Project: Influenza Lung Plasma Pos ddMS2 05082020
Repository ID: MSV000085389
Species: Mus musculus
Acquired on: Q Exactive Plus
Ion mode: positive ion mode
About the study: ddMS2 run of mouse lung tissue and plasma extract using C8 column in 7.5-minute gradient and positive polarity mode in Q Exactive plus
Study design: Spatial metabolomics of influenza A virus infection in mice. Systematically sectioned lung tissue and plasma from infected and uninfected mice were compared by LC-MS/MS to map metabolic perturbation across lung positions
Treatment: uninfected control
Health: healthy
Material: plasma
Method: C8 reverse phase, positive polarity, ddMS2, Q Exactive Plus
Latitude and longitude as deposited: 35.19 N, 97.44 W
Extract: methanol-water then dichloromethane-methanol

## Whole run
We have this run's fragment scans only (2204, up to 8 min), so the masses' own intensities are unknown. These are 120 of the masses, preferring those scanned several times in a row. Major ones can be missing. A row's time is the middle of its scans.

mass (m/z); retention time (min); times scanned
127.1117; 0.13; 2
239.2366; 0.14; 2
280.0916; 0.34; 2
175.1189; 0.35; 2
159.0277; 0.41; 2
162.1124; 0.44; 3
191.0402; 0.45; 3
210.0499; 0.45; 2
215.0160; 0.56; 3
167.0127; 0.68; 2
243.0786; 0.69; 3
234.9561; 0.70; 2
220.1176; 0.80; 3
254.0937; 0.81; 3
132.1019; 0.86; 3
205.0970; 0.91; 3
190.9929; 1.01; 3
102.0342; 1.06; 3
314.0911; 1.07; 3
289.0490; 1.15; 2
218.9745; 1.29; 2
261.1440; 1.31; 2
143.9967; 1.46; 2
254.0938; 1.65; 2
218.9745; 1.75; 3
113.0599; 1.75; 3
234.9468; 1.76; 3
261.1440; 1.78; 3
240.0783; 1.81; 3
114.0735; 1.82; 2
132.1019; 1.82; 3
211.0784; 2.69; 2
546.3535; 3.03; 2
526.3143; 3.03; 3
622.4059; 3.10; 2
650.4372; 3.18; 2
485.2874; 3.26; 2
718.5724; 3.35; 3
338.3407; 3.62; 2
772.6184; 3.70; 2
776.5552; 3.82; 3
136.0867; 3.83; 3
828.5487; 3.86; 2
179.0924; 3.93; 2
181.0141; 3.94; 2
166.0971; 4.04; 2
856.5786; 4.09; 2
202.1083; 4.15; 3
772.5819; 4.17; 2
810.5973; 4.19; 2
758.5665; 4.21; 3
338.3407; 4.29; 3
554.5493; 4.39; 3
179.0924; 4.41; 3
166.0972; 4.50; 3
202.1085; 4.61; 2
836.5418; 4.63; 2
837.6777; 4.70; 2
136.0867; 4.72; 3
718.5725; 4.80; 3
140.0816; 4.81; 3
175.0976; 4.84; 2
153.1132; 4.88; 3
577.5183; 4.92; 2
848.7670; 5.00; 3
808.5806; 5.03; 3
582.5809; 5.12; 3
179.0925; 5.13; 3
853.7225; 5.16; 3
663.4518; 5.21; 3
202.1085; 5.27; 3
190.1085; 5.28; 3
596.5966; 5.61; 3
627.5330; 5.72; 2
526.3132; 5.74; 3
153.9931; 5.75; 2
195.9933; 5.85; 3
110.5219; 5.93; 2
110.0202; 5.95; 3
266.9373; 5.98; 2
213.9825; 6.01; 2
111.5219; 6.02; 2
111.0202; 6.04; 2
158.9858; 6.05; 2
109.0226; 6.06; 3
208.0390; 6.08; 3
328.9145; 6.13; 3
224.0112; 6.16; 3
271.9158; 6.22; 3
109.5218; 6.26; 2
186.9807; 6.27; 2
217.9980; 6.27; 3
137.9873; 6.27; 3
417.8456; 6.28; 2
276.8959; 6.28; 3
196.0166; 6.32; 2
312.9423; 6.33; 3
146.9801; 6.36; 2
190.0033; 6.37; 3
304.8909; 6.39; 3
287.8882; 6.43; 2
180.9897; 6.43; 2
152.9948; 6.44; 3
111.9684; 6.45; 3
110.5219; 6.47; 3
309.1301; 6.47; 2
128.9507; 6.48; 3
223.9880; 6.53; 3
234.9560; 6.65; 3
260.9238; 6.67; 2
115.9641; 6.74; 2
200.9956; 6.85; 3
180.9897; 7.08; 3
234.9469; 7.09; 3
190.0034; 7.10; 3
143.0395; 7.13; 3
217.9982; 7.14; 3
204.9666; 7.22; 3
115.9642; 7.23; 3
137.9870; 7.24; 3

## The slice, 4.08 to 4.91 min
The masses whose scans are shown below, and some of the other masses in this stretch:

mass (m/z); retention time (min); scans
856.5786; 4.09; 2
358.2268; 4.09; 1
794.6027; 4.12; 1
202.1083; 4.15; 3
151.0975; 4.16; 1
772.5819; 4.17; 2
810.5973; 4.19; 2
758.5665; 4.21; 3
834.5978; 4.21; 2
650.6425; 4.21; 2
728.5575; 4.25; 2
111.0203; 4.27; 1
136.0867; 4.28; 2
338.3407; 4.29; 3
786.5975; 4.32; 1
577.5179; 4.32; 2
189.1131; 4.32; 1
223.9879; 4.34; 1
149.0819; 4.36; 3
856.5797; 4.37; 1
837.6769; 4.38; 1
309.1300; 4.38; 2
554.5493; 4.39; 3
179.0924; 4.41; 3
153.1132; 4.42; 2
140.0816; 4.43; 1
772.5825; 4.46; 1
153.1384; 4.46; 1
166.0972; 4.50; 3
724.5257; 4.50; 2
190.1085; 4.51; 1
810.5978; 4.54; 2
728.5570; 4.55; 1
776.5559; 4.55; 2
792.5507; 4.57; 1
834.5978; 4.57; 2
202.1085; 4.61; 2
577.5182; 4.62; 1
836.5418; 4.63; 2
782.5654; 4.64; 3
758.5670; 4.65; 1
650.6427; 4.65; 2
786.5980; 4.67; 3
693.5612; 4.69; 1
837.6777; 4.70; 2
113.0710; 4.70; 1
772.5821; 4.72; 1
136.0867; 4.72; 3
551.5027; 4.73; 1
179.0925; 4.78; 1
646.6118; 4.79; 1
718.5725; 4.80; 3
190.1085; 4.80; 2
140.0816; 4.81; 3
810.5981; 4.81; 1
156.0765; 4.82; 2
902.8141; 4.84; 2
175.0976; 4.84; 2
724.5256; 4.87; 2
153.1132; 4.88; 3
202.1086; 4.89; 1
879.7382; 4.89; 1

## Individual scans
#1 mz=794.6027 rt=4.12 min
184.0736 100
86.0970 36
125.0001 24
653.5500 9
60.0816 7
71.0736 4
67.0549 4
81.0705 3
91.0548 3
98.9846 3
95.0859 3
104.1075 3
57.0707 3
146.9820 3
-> [M+H]+ of PC O-38:5, C46H84NO7P.
Fragment ions:
  60.0816: C3H10N+
  86.0970: C5H12N+
  125.0001: C2H6O4P+
  184.0736: C5H15NO4P+

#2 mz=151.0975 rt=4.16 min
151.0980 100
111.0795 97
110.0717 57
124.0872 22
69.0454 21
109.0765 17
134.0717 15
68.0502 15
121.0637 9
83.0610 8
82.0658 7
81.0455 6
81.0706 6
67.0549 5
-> Composition C7H11N4+; not identified further.
Fragment ions:
  67.0549: C5H7+ (C2H4N4 lost)
  68.0502: C4H6N+ (C3H5N3 lost)
  69.0454: C3H5N2+ (C4H6N2 lost)
  81.0455: C4H5N2+ (C3H6N2 lost)
  82.0658: C5H8N+ (C2H3N3 lost)
  83.0610: C4H7N2+ (C3H4N2 lost)
  109.0765: C6H9N2+ (CH2N2 lost)
  110.0717: C5H8N3+ (C2H3N lost)
  124.0872: C6H10N3+ (HCN lost)
  134.0717: C7H8N3+ (NH3 lost)
  151.0980: precursor

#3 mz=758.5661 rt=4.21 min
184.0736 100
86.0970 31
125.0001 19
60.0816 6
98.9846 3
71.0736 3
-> Level 3: PC 34:2 | C42H80NO8P | [M+H]+.
Fragment ions:
  60.0816: C3H10N+
  86.0970: C5H12N+
  125.0001: C2H6O4P+
  184.0736: C5H15NO4P+

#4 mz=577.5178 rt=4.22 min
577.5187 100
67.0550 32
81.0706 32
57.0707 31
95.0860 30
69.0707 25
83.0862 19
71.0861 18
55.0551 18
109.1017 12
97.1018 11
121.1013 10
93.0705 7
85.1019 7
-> Composition C37H69O4+; not identified further. Likely class: Glycerolipids.
Fragment ions:
  55.0551: C4H7+
  57.0707: C4H9+
  67.0550: C5H7+
  69.0707: C5H9+
  71.0861: C5H11+
  81.0706: C6H9+
  83.0862: C6H11+
  85.1019: C6H13+
  93.0705: C7H9+
  95.0860: C7H11+
  97.1018: C7H13+
  109.1017: C8H13+
  121.1013: C9H13+
  577.5187: precursor

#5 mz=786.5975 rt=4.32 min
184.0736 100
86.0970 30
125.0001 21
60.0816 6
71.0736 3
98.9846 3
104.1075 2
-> Level 3: PC 36:2 | C44H84NO8P | [M+H]+. Sum composition; the individual chains are not resolved.
Fragment ions:
  60.0816: C3H10N+
  86.0970: C5H12N+
  125.0001: C2H6O4P+
  184.0736: C5H15NO4P+

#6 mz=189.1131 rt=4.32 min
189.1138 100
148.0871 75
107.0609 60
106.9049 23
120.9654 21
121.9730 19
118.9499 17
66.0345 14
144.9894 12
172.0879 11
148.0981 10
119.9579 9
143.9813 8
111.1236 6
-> Composition C10H13N4+; not identified further.
Fragment ions:
  66.0345: C4H4N+
  107.0609: C6H7N2+ (C4H6N2 lost)
  148.0871: C8H10N3+ (C2H3N lost)
  172.0879: C10H10N3+ (NH3 lost)
  189.1138: precursor

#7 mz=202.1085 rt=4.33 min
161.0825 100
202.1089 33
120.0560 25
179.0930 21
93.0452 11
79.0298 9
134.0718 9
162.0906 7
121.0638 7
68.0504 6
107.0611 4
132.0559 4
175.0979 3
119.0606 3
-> Composition C10H12N5+; not identified further.
Fragment ions:
  68.0504: C4H6N+
  79.0298: C4H3N2+
  93.0452: C5H5N2+
  120.0560: C6H6N3+ (C4H6N2 lost)
  134.0718: C7H8N3+ (C3H4N2 lost)
  161.0825: C8H9N4+ (C2H3N lost)
  202.1089: precursor

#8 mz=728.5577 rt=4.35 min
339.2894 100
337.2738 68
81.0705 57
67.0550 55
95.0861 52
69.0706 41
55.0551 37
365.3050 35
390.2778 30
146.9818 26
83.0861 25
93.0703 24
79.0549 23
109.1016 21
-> Composition C41H79NO7P+; not identified further. Likely class: Glycerophospholipids.
Fragment ions:
  55.0551: C4H7+
  67.0550: C5H7+
  69.0706: C5H9+
  79.0549: C6H7+
  81.0705: C6H9+
  83.0861: C6H11+
  93.0703: C7H9+
  95.0861: C7H11+
  109.1016: C8H13+
  337.2738: C21H37O3+
  339.2894: C21H39O3+
  365.3050: C23H41O3+
  390.2778: C20H41NO4P+

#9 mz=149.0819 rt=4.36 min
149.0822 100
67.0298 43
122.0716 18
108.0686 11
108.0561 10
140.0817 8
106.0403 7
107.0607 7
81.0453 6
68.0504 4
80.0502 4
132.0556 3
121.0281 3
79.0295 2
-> Composition C7H9N4+; not identified further.
Fragment ions:
  67.0298: C3H3N2+ (C4H6N2 lost)
  68.0504: C4H6N+ (C3H3N3 lost)
  79.0295: C4H3N2+ (C3H6N2 lost)
  80.0502: C5H6N+ (C2H3N3 lost)
  81.0453: C4H5N2+ (C3H4N2 lost)
  106.0403: C5H4N3+ (C2H5N lost)
  107.0607: C6H7N2+ (CH2N2 lost)
  108.0561: C5H6N3+ (C2H3N lost)
  108.0686: C6H8N2+•
  122.0716: C6H8N3+ (HCN lost)
  132.0556: C7H6N3+ (NH3 lost)
  149.0822: precursor

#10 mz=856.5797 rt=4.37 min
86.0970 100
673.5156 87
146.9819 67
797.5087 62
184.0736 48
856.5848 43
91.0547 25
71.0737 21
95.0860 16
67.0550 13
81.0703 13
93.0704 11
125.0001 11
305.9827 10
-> Ion C48H84NNaO8P+, likely [M+Na]+ of C48H84NO8P; structure open. Likely class: Glycerophospholipids.
Fragment ions:
  67.0550: C5H7+
  81.0703: C6H9+
  86.0970: C5H12N+
  91.0547: C7H7+
  93.0704: C7H9+
  95.0860: C7H11+
  146.9819: C2H5NaO4P+
  797.5087: C45H75NaO8P+ (C3H9N lost)
  856.5848: precursor

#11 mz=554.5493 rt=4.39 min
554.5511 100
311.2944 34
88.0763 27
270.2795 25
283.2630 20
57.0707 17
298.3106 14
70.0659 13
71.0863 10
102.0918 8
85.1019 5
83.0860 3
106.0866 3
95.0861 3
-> Composition C35H72NO3+; not identified further.
Fragment ions:
  57.0707: C4H9+
  71.0863: C5H11+
  83.0860: C6H11+
  85.1019: C6H13+
  95.0861: C7H11+
  270.2795: C17H36NO+
  283.2630: C18H35O2+
  298.3106: C19H40NO+
  311.2944: C20H39O2+
  554.5511: precursor

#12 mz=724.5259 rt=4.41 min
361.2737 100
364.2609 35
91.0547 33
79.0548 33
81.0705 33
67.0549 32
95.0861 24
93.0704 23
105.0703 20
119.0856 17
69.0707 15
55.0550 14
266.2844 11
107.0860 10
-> [M+H]+ of PE O-36:5, C41H74NO7P.
Fragment ions:
  55.0550: C4H7+
  67.0549: C5H7+
  69.0707: C5H9+
  79.0548: C6H7+
  81.0705: C6H9+
  91.0547: C7H7+
  93.0704: C7H9+
  95.0861: C7H11+
  105.0703: C8H9+
  107.0860: C8H11+
  119.0856: C9H11+
  266.2844: C18H36N+
  361.2737: C23H37O3+
  364.2609: C18H39NO4P+

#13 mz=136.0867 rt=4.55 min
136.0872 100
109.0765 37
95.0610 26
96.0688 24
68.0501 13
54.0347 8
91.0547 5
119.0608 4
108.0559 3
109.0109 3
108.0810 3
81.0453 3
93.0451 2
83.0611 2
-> Composition C7H10N3+; not identified further.
Fragment ions:
  54.0347: C3H4N+ (C4H6N2 lost)
  68.0501: C4H6N+ (C3H4N2 lost)
  81.0453: C4H5N2+ (C3H5N lost)
  83.0611: C4H7N2+ (C3H3N lost)
  93.0451: C5H5N2+ (C2H5N lost)
  95.0610: C5H7N2+ (C2H3N lost)
  108.0559: C5H6N3+ (C2H4 lost)
  109.0765: C6H9N2+ (HCN lost)
  119.0608: C7H7N2+ (NH3 lost)
  136.0872: precursor

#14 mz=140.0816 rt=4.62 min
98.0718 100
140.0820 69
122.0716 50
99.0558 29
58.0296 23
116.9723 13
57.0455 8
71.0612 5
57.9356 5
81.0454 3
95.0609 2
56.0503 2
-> Ion C6H10N3O+, likely [M+H]+ of C6H9N3O; structure open.
Fragment ions:
  57.0455: C2H5N2+ (C4H5NO lost)
  58.0296: C2H4NO+ (C4H6N2 lost)
  71.0612: C3H7N2+ (C3H3NO lost)
  98.0718: C4H8N3+ (C2H2O lost)
  99.0558: C4H7N2O+ (C2H3N lost)
  122.0716: C6H8N3+ (H2O lost)
  140.0820: precursor

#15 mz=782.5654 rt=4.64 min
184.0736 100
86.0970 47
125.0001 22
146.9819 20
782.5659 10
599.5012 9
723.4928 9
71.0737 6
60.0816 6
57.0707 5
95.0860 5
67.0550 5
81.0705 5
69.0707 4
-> Composition C42H82NNaO8P+; not identified further. Likely class: Glycerophospholipids.
Fragment ions:
  57.0707: C4H9+
  60.0816: C3H10N+
  67.0550: C5H7+
  81.0705: C6H9+
  86.0970: C5H12N+
  95.0860: C7H11+
  146.9819: C2H5NaO4P+
  599.5012: C37H68NaO4+
  782.5659: precursor

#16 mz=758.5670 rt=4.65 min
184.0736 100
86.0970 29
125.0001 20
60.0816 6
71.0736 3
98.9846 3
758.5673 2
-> phosphatidylcholine; PC 34:2; C42H80NO8P; [M+H]+. Only the total of carbons and double bonds is known.
Fragment ions:
  60.0816: C3H10N+
  86.0970: C5H12N+
  125.0001: C2H6O4P+
  184.0736: C5H15NO4P+
  758.5673: precursor

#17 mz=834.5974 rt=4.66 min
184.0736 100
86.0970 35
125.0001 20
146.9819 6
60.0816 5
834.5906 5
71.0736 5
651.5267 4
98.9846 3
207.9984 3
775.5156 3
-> [M+H]+ of PC 40:6, C48H84NO8P.
Fragment ions:
  60.0816: C3H10N+
  86.0970: C5H12N+
  125.0001: C2H6O4P+
  184.0736: C5H15NO4P+

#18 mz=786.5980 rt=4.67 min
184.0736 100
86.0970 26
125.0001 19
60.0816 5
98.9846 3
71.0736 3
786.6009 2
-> [M+H]+ of PC 36:2, C44H84NO8P (rule-based lipid annotation). Sum composition; the individual chains are not resolved.
Fragment ions:
  60.0816: C3H10N+
  86.0970: C5H12N+
  125.0001: C2H6O4P+
  184.0736: C5H15NO4P+
  786.6009: precursor

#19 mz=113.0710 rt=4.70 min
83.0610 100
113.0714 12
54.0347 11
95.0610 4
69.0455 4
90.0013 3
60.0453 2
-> Composition C5H9N2O+; not identified further.
Fragment ions:
  54.0347: C3H4N+ (C2H5NO lost)
  83.0610: C4H7N2+ (CH2O lost)
  113.0714: precursor
Ranked candidates for C5H8N2O [M+H]+:
  2H-pyrimidin-1-ylmethanol, OCN1C=CC=NC1 0.24
  N#CCCN1COC1 (in silico) 0.03
  something else 0.73

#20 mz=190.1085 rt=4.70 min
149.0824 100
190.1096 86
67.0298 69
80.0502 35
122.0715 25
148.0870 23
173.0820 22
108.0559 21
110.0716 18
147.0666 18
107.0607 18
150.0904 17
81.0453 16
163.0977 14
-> Composition C9H12N5+; not identified further.
Fragment ions:
  67.0298: C3H3N2+
  80.0502: C5H6N+
  81.0453: C4H5N2+
  107.0607: C6H7N2+ (C3H5N3 lost)
  108.0559: C5H6N3+ (C4H6N2 lost)
  110.0716: C5H8N3+ (C4H4N2 lost)
  122.0715: C6H8N3+ (C3H4N2 lost)
  147.0666: C7H7N4+ (C2H5N lost)
  148.0870: C8H10N3+ (CH2N2 lost)
  149.0824: C7H9N4+ (C2H3N lost)
  150.0904: C7H10N4+•
  163.0977: C8H11N4+ (HCN lost)
  173.0820: C9H9N4+ (NH3 lost)
  190.1096: precursor

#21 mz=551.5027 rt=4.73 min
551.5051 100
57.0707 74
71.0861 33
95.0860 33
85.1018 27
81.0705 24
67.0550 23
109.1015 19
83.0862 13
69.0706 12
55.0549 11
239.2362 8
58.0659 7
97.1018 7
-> Composition C35H67O4+; not identified further.
Fragment ions:
  55.0549: C4H7+
  57.0707: C4H9+
  67.0550: C5H7+
  69.0706: C5H9+
  71.0861: C5H11+
  81.0705: C6H9+
  83.0862: C6H11+
  85.1018: C6H13+
  95.0860: C7H11+
  97.1018: C7H13+
  109.1015: C8H13+
  551.5051: precursor

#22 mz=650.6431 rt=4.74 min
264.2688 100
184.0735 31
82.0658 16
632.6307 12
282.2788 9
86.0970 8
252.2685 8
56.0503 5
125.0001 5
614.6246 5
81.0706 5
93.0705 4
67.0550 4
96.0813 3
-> Lipid: Cer 18:1;O2/24:0 (C42H83NO3, [M+H]+). Double-bond positions are not determined.
Fragment ions:
  56.0503: C3H6N+
  81.0706: C6H9+
  82.0658: C5H8N+
  93.0705: C7H9+
  252.2685: C17H34N+
  264.2688: C18H34N+
  614.6246: C42H80NO+ (2 H2O lost)

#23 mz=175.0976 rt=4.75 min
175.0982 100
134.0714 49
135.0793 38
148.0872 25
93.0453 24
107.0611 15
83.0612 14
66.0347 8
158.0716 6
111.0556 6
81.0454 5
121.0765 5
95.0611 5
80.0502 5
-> Composition C9H11N4+; not identified further.
Fragment ions:
  66.0347: C4H4N+
  80.0502: C5H6N+ (C4H5N3 lost)
  81.0454: C4H5N2+ (C5H6N2 lost)
  83.0612: C4H7N2+ (C5H4N2 lost)
  93.0453: C5H5N2+ (C4H6N2 lost)
  95.0611: C5H7N2+ (C4H4N2 lost)
  107.0611: C6H7N2+ (C3H4N2 lost)
  121.0765: C7H9N2+ (C2H2N2 lost)
  134.0714: C7H8N3+ (C2H3N lost)
  135.0793: C7H9N3+•
  148.0872: C8H10N3+ (HCN lost)
  158.0716: C9H8N3+ (NH3 lost)
  175.0982: precursor

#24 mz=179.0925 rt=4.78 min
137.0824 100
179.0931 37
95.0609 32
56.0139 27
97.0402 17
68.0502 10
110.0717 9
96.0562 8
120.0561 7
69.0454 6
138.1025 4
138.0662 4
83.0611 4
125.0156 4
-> Composition C8H11N4O+; not identified further. Likely class: Azoles.
Fragment ions:
  56.0139: C2H2NO+
  68.0502: C4H6N+
  69.0454: C3H5N2+
  95.0609: C5H7N2+ (C3H4N2O lost)
  96.0562: C4H6N3+ (C4H5NO lost)
  97.0402: C4H5N2O+ (C4H6N2 lost)
  110.0717: C5H8N3+ (C3H3NO lost)
  120.0561: C6H6N3+ (C2H5NO lost)
  137.0824: C6H9N4+ (C2H2O lost)
  138.0662: C6H8N3O+ (C2H3N lost)
  179.0931: precursor

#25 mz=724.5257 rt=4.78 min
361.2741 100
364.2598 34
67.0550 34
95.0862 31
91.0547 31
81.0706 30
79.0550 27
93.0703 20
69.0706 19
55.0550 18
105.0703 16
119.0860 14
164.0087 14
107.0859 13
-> [M+H]+ of PE O-36:5, C41H74NO7P.
Fragment ions:
  55.0550: C4H7+
  67.0550: C5H7+
  69.0706: C5H9+
  79.0550: C6H7+
  81.0706: C6H9+
  91.0547: C7H7+
  93.0703: C7H9+
  95.0862: C7H11+
  105.0703: C8H9+
  107.0859: C8H11+
  119.0860: C9H11+
  361.2741: C23H37O3+

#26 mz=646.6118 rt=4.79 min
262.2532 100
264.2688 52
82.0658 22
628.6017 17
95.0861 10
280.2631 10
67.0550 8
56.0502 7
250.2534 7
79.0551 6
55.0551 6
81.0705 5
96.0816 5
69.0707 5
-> Lipid: Cer 42:3;O2 (C42H79NO3, [M+H]+). Only the total of carbons and double bonds is known.
Fragment ions:
  55.0551: C4H7+
  56.0502: C3H6N+
  67.0550: C5H7+
  69.0707: C5H9+
  79.0551: C6H7+
  81.0705: C6H9+
  82.0658: C5H8N+
  95.0861: C7H11+
  96.0816: C6H10N+
  250.2534: C17H32N+
  262.2532: C18H32N+
  264.2688: C18H34N+

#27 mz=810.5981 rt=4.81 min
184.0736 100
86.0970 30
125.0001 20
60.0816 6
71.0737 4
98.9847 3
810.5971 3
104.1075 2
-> phosphatidylcholine; PC 38:4; C46H84NO8P; [M+H]+. Only the total of carbons and double bonds is known.
Fragment ions:
  60.0816: C3H10N+
  86.0970: C5H12N+
  125.0001: C2H6O4P+
  184.0736: C5H15NO4P+
  810.5971: precursor

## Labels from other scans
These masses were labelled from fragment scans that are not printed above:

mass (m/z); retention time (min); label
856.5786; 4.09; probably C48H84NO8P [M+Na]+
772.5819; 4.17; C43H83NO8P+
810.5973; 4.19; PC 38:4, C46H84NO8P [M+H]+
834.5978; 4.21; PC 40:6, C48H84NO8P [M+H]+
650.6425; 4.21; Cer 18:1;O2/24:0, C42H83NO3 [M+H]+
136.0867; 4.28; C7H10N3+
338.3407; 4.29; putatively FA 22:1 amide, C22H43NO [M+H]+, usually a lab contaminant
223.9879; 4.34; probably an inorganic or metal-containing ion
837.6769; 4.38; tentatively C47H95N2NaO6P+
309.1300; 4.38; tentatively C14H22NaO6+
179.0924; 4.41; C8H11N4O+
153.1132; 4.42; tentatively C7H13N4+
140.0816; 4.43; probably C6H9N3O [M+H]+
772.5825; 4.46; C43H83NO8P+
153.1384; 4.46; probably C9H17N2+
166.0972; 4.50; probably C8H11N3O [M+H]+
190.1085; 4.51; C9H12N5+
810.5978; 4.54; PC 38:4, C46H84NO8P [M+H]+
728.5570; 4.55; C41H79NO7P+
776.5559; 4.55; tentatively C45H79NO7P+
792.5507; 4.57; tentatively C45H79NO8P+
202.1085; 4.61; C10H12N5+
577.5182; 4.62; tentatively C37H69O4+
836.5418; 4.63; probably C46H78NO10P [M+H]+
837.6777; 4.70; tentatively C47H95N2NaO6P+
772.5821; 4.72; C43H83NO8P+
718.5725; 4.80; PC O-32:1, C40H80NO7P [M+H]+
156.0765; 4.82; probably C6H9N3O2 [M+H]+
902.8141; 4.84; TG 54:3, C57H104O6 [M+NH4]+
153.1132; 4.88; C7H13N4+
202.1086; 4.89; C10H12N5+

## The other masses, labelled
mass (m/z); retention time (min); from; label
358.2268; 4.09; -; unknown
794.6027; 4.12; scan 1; PC O-38:5, C46H84NO7P [M+H]+
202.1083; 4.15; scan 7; C10H12N5+
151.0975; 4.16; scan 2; C7H11N4+
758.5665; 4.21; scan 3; PC 34:2, C42H80NO8P [M+H]+
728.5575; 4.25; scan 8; C41H79NO7P+
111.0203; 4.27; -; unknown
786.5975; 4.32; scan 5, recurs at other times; PC 36:2, C44H84NO8P [M+H]+ (perhaps background, or a peak's tail)
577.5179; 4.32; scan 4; C37H69O4+
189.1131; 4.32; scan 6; C10H13N4+
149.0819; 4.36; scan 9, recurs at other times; C7H9N4+ (perhaps background, or a peak's tail)
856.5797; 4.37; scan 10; probably C48H84NO8P [M+Na]+
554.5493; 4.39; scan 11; C35H72NO3+
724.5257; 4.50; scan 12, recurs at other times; PE O-36:5, C41H74NO7P [M+H]+ (perhaps background, or a peak's tail)
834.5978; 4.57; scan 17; PC 40:6, C48H84NO8P [M+H]+
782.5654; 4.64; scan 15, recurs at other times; C42H82NNaO8P+ (perhaps background, or a peak's tail)
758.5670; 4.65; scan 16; PC 34:2, C42H80NO8P [M+H]+
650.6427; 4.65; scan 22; Cer 18:1;O2/24:0, C42H83NO3 [M+H]+
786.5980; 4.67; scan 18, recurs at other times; PC 36:2, C44H84NO8P [M+H]+ (perhaps background, or a peak's tail)
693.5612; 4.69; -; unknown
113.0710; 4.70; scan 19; C5H9N2O+
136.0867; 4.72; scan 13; C7H10N3+
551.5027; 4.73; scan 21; C35H67O4+
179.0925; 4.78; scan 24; C8H11N4O+
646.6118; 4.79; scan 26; Cer 42:3;O2, C42H79NO3 [M+H]+
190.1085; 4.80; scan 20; C9H12N5+
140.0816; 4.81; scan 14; probably C6H9N3O [M+H]+
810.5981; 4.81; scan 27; PC 38:4, C46H84NO8P [M+H]+
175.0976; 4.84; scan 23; C9H11N4+
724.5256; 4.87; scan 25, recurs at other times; PE O-36:5, C41H74NO7P [M+H]+ (perhaps background, or a peak's tail)
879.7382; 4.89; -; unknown